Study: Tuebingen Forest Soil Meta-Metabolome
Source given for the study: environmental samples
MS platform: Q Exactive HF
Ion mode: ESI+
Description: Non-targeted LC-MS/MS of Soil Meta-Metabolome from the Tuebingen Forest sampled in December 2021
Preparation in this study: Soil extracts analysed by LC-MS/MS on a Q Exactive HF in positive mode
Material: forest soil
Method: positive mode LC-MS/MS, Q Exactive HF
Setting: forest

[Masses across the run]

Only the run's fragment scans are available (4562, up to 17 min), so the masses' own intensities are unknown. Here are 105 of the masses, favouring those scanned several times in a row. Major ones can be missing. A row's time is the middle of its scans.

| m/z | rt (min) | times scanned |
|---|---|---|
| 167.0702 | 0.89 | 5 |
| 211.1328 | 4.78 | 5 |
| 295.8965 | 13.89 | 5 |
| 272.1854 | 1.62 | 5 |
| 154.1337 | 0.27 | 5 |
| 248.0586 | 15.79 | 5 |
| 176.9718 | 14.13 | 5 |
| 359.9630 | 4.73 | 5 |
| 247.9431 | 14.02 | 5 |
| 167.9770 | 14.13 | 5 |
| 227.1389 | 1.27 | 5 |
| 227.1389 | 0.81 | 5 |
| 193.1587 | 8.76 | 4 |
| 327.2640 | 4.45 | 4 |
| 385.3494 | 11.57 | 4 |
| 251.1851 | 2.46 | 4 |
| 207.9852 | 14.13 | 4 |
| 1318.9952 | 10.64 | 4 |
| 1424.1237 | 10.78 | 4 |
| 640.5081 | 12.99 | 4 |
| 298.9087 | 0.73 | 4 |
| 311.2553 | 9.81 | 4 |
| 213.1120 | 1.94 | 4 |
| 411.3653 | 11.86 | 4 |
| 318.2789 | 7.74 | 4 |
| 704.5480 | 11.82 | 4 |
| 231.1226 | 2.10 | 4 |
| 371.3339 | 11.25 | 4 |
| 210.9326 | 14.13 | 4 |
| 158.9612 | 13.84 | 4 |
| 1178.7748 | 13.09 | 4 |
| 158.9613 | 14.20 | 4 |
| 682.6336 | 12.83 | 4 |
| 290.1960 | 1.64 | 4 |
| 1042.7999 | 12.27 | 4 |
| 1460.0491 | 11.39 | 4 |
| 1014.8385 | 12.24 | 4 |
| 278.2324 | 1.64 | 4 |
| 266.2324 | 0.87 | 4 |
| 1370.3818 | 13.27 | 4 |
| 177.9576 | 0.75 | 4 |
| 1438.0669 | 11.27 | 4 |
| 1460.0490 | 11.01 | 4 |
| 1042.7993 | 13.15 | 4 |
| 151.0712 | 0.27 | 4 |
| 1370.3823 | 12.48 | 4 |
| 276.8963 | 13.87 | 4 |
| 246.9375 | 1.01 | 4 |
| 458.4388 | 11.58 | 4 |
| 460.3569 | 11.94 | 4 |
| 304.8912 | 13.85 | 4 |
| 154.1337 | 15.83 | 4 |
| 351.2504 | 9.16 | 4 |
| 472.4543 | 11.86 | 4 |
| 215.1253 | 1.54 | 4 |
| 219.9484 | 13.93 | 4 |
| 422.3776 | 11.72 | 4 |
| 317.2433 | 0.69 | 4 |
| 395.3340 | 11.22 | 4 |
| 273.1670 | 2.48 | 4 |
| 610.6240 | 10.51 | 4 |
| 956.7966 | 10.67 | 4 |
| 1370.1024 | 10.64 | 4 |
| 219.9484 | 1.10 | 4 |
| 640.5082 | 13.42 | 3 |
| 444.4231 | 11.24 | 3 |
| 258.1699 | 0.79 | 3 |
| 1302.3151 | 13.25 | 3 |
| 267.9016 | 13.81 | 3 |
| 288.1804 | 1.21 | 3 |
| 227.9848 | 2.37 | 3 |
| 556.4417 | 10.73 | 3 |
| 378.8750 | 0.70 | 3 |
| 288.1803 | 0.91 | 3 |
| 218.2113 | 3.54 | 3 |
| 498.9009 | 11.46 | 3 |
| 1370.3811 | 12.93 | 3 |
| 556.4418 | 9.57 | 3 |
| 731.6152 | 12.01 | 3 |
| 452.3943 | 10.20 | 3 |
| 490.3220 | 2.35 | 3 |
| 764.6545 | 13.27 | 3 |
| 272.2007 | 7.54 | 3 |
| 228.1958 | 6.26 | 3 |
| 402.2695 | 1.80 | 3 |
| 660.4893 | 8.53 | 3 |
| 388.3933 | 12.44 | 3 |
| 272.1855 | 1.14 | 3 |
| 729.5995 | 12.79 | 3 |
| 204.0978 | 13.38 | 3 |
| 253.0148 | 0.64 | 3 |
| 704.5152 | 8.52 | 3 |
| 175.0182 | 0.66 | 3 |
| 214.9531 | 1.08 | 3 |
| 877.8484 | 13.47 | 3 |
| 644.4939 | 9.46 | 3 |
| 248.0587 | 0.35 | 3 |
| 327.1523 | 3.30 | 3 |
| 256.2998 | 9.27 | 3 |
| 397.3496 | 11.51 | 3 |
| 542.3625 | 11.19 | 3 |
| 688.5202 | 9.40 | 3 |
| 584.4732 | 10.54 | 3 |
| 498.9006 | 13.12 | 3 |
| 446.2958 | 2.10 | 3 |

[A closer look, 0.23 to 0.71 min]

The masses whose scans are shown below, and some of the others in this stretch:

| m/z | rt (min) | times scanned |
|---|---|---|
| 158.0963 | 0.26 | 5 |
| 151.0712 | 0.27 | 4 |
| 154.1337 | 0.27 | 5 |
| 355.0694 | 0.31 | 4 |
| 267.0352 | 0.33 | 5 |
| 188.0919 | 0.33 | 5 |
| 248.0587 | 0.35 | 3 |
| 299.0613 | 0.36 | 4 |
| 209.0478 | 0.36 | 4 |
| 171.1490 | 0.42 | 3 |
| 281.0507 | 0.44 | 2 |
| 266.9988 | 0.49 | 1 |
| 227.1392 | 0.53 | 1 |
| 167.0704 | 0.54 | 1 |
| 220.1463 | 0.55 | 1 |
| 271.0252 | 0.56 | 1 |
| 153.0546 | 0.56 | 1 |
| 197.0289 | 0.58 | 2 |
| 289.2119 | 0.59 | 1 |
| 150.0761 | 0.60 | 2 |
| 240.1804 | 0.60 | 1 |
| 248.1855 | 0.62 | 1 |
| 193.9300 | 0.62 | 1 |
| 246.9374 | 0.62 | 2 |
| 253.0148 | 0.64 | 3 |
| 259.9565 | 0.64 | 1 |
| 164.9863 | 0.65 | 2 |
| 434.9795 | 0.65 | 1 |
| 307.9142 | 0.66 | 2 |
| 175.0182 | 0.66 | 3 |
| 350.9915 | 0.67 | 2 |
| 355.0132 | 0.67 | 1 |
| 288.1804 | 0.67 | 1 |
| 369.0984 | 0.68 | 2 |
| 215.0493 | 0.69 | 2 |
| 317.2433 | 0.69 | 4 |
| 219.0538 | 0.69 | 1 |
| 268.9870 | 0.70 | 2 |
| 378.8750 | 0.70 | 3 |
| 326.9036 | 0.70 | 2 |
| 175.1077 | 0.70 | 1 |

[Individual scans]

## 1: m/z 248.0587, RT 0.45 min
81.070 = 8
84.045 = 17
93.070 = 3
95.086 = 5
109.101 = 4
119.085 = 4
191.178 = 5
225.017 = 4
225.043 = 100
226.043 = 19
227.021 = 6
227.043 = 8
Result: Reads as siloxane background ion. Estimated probability 0.95.

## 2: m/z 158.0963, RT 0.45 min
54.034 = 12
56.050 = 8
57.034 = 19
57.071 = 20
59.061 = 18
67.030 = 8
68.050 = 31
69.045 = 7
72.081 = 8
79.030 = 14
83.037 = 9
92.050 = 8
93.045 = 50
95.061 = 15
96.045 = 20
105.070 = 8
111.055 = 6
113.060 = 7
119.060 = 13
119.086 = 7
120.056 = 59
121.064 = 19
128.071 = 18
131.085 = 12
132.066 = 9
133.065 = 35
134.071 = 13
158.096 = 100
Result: Losses from the precursor: HCN to 131.085. Fragments with one fitting formula: 119.086 C9H11+, 105.070 C8H9+, 92.050 C6H6N+, 68.050 C4H6N+, 57.071 C4H9+. Formula: undetermined. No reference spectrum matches.

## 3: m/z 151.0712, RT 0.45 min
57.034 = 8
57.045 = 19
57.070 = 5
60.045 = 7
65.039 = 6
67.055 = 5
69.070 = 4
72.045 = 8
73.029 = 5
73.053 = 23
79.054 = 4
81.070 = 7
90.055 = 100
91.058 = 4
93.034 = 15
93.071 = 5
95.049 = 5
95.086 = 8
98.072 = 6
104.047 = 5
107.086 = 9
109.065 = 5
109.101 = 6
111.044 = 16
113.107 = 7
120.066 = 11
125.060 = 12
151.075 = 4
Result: Best ion formula, uncertain: C4H11N2O4+. Estimated probability 0.80.
Peaks:
- 57.034 = C3H5O+ loss of CH6N2O3
- 57.045 = C2H5N2+ loss of C2H6O4
- 60.045 = C2H6NO+ loss of C2H5NO3
- 72.045 = C3H6NO+ loss of CH5NO3
- 73.029 = C3H5O2+ loss of CH6N2O2
- 90.055 = C3H8NO2+ loss of CH3NO2

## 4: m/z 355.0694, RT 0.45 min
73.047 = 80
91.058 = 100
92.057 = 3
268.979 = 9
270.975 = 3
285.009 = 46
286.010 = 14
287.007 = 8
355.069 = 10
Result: Reads as siloxane background ion. Estimated probability 0.95.

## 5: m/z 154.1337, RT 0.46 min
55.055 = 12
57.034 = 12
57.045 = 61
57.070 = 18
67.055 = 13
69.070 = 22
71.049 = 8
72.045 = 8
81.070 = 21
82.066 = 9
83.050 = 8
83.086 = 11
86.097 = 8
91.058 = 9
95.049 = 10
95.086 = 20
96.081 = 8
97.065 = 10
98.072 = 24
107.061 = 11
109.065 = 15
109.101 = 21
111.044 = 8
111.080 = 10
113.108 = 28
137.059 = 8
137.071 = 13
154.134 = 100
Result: Best ion formula, uncertain: C8H16N3+. Estimated probability 0.80.
Peaks:
- 55.055 = C4H7+ loss of C4H9N3
- 57.045 = C2H5N2+ loss of C6H11N
- 57.070 = C4H9+ loss of C4H7N3
- 67.055 = C5H7+ loss of C3H9N3
- 69.070 = C5H9+ loss of C3H7N3
- 81.070 = C6H9+ loss of C2H7N3
- 82.066 = C5H8N+ loss of C3H8N2
- 83.086 = C6H11+ loss of C2H5N3
- 86.097 = C5H12N+ loss of C3H4N2
- 95.086 = C7H11+ loss of CH5N3
- 96.081 = C6H10N+ loss of C2H6N2
- 98.072 = C4H8N3+ loss of C4H8
- 113.108 = C6H13N2+ loss of C2H3N
- 154.134 = C8H16N3+ precursor

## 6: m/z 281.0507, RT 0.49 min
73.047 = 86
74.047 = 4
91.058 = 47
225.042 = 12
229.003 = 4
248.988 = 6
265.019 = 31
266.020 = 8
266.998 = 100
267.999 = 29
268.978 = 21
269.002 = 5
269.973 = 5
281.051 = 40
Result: Reads as siloxane background ion. Estimated probability 0.95.

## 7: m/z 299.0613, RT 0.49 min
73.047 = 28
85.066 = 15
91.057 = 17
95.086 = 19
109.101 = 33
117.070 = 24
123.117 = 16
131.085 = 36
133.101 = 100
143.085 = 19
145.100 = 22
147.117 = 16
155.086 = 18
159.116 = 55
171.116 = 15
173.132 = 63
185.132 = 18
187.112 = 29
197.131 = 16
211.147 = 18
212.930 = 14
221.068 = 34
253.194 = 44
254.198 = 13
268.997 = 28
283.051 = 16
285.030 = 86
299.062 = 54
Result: Fragments with one fitting formula: 95.086 C7H11+. Formula: undetermined. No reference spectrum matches.

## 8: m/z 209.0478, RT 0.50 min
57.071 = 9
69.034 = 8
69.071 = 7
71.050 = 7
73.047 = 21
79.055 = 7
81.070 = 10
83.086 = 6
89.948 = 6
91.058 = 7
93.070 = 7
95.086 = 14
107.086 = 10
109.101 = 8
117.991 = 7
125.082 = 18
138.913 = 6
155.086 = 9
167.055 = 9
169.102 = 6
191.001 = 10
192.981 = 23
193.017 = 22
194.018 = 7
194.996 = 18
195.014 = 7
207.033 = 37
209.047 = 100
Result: Fragments with one fitting formula: 83.086 C6H11+, 81.070 C6H9+, 79.055 C6H7+, 71.050 C4H7O+, 69.071 C5H9+, 69.034 C4H5O+. Formula: undetermined. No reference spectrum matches.

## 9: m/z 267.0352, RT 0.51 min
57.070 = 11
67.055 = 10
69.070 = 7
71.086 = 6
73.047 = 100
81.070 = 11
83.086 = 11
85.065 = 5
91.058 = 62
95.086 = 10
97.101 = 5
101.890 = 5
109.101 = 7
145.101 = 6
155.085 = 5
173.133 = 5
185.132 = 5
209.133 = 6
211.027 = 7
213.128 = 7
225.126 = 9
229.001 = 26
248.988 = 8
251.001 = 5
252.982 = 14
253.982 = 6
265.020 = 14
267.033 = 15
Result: Fragments with one fitting formula: 57.070 C4H9+. Formula: undetermined. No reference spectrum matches.

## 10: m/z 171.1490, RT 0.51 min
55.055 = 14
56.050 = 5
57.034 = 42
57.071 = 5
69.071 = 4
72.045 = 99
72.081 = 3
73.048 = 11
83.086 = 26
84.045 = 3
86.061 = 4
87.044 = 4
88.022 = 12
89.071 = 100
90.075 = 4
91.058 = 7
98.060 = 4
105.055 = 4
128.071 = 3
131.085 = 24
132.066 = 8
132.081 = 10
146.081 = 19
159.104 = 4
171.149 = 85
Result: C9H19N2O+; most likely C9H18N2O as [M+H]+. No structure assigned. Estimated probability 0.75.
Peaks:
- 55.055 = C4H7+ loss of C5H12N2O
- 56.050 = C3H6N+ loss of C6H13NO
- 57.034 = C3H5O+ loss of C6H14N2
- 57.071 = C4H9+ loss of C5H10N2O
- 72.045 = C3H6NO+ loss of C6H13N
- 83.086 = C6H11+ loss of C3H8N2O
- 86.061 = C4H8NO+ loss of C5H11N
- 89.071 = C3H9N2O+ loss of C6H10
- 171.149 = C9H19N2O+ precursor

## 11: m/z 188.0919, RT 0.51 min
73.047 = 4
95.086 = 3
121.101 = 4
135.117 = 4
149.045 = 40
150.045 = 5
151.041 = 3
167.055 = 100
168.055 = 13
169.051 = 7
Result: Reads as siloxane background ion. Estimated probability 0.95.

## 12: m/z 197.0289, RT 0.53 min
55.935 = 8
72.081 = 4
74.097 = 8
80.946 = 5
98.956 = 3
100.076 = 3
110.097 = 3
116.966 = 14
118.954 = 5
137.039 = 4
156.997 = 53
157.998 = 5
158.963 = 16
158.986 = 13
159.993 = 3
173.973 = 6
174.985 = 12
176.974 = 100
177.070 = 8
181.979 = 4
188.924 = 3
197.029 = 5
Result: Reads as inorganic or metal-containing ion. Estimated probability 0.80.

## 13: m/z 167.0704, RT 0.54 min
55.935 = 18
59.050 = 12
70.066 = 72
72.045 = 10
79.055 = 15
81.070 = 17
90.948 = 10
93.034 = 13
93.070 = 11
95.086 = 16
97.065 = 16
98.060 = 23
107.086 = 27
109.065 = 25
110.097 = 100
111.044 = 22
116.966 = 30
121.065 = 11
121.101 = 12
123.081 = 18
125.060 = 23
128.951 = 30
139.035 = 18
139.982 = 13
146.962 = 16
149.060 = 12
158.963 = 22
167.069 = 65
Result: Losses from the precursor: H2O to 149.060, C2H2O to 125.060, CO2 to 123.081, C3H2O3 to 81.070. Fragments with one fitting formula: 125.060 C7H9O2+, 123.081 C8H11O+, 121.065 C8H9O+, 111.044 C6H7O2+, 109.065 C7H9O+, 107.086 C8H11+, 98.060 C5H8NO+, 97.065 C6H9O+, 95.086 C7H11+, 93.070 C7H9+, 93.034 C6H5O+, 81.070 C6H9+, 79.055 C6H7+, 72.045 C3H6NO+, 59.050 C3H7O+. Formula: undetermined. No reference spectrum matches.

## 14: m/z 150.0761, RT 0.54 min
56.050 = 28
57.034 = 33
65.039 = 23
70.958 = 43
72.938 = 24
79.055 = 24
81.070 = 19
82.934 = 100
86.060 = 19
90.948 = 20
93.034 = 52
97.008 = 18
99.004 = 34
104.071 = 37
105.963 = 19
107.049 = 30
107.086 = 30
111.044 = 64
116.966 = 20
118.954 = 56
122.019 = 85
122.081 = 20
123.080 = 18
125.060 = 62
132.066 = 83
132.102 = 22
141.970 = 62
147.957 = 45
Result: C5H12NO4+; most likely C5H11NO4 as [M+H]+. No structure assigned. Some main peaks are unassigned, so the spectrum may be mixed.

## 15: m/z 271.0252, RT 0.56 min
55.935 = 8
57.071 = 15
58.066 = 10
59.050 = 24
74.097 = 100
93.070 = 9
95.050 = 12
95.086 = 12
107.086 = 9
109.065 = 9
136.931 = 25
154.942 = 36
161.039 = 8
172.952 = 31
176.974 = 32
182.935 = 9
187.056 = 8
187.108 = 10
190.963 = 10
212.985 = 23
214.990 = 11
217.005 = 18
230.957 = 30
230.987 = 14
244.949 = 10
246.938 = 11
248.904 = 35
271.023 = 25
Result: Formula: undetermined. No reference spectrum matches.

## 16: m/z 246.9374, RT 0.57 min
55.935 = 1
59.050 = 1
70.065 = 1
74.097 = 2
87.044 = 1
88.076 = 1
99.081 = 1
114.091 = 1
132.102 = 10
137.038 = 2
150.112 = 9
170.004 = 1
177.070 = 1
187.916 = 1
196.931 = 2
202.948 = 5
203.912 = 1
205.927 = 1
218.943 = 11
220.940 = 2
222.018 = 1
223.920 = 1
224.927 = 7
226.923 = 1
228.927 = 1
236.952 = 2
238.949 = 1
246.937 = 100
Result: Losses from the precursor: H2O to 228.927, CO to 218.943, CO2 to 202.948. Formula: undetermined. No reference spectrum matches.

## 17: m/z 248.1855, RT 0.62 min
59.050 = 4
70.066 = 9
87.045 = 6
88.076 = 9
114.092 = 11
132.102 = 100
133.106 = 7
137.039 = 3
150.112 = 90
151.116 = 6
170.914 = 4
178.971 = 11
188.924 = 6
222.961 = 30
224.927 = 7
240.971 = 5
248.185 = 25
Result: C12H26NO4+; most likely C12H25NO4 as [M+H]+. No structure assigned. Estimated probability 0.84.
Peaks:
- 70.066 = C4H8N+ loss of C8H18O4
- 87.045 = C4H7O2+ loss of C8H19NO2
- 88.076 = C4H10NO+ loss of C8H16O3
- 114.092 = C6H12NO+ loss of C6H14O3
- 132.102 = C6H14NO2+ loss of C6H12O2
- 150.112 = C6H16NO3+ loss of C6H10O
- 248.185 = C12H26NO4+ precursor

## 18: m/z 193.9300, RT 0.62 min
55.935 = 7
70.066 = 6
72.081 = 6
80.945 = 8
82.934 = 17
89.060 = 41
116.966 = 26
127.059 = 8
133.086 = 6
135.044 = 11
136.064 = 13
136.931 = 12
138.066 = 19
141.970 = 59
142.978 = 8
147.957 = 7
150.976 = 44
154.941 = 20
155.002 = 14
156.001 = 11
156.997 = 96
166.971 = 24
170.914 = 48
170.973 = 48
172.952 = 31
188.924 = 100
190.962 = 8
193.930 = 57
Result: Reads as inorganic or metal-containing ion. Estimated probability 0.80.

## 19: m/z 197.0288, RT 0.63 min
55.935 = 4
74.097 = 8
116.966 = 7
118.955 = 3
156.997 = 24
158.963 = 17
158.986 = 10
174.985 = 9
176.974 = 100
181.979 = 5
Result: Reads as inorganic or metal-containing ion. Estimated probability 0.80.

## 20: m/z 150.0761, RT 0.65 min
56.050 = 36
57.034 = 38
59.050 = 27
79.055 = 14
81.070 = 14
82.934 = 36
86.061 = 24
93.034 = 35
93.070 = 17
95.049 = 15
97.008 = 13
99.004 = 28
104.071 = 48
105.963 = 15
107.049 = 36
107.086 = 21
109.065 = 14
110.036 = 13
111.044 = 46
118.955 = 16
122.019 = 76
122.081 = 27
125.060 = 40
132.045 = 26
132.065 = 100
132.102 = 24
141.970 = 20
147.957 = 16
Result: C5H12NO4+; most likely C5H11NO4 as [M+H]+. No structure assigned. Some main peaks are unassigned, so the spectrum may be mixed.

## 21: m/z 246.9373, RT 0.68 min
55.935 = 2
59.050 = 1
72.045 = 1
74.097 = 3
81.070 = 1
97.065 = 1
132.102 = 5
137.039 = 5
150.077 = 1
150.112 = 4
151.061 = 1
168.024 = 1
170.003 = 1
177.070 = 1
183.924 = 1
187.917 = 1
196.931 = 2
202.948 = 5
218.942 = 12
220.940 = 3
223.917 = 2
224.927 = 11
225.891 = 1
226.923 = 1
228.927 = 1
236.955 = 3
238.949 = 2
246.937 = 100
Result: Losses from the precursor: CO to 218.942, CO2 to 202.948. Formula: undetermined. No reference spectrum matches.

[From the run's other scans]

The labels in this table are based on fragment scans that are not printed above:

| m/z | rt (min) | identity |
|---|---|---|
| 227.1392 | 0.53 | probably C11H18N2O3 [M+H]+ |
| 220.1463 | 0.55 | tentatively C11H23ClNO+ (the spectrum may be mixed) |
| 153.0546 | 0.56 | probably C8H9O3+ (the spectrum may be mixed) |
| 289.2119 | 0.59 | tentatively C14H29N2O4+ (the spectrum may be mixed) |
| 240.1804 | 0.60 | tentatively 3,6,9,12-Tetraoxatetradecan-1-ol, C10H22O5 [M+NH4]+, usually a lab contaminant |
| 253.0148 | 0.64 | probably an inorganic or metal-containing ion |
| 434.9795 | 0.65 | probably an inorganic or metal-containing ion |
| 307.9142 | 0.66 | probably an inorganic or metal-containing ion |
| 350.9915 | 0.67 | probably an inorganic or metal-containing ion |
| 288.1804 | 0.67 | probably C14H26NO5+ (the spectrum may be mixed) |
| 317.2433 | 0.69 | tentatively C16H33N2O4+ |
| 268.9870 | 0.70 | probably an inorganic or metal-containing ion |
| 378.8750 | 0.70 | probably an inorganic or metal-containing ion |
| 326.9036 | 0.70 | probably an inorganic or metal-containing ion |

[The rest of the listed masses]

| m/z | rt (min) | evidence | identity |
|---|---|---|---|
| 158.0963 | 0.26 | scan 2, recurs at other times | unknown (perhaps background, or a peak's tail) |
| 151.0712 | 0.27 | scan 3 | tentatively C4H11N2O4+ |
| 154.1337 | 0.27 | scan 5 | tentatively C8H16N3+ |
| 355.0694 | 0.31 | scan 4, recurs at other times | probably a siloxane background ion (perhaps background, or a peak's tail) |
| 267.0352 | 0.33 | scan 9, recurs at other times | unknown (perhaps background, or a peak's tail) |
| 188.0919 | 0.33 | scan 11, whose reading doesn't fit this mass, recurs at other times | unknown (perhaps background, or a peak's tail) |
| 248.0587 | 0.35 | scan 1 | probably a siloxane background ion |
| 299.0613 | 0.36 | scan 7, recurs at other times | unknown (perhaps background, or a peak's tail) |
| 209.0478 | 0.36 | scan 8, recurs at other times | unknown (perhaps background, or a peak's tail) |
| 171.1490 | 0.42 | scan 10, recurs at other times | probably C9H18N2O [M+H]+ (perhaps background, or a peak's tail) |
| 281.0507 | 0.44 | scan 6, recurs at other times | probably a siloxane background ion (perhaps background, or a peak's tail) |
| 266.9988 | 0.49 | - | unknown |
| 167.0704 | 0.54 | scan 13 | unknown |
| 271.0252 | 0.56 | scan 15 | unknown |
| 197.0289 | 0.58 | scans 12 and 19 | probably an inorganic or metal-containing ion |
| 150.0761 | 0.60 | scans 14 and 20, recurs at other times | probably C5H11NO4 [M+H]+ (the spectrum may be mixed) (perhaps background, or a peak's tail) |
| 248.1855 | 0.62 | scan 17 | probably C12H25NO4 [M+H]+ |
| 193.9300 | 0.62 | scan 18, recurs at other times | probably an inorganic or metal-containing ion (perhaps background, or a peak's tail) |
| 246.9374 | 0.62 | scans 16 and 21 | unknown |
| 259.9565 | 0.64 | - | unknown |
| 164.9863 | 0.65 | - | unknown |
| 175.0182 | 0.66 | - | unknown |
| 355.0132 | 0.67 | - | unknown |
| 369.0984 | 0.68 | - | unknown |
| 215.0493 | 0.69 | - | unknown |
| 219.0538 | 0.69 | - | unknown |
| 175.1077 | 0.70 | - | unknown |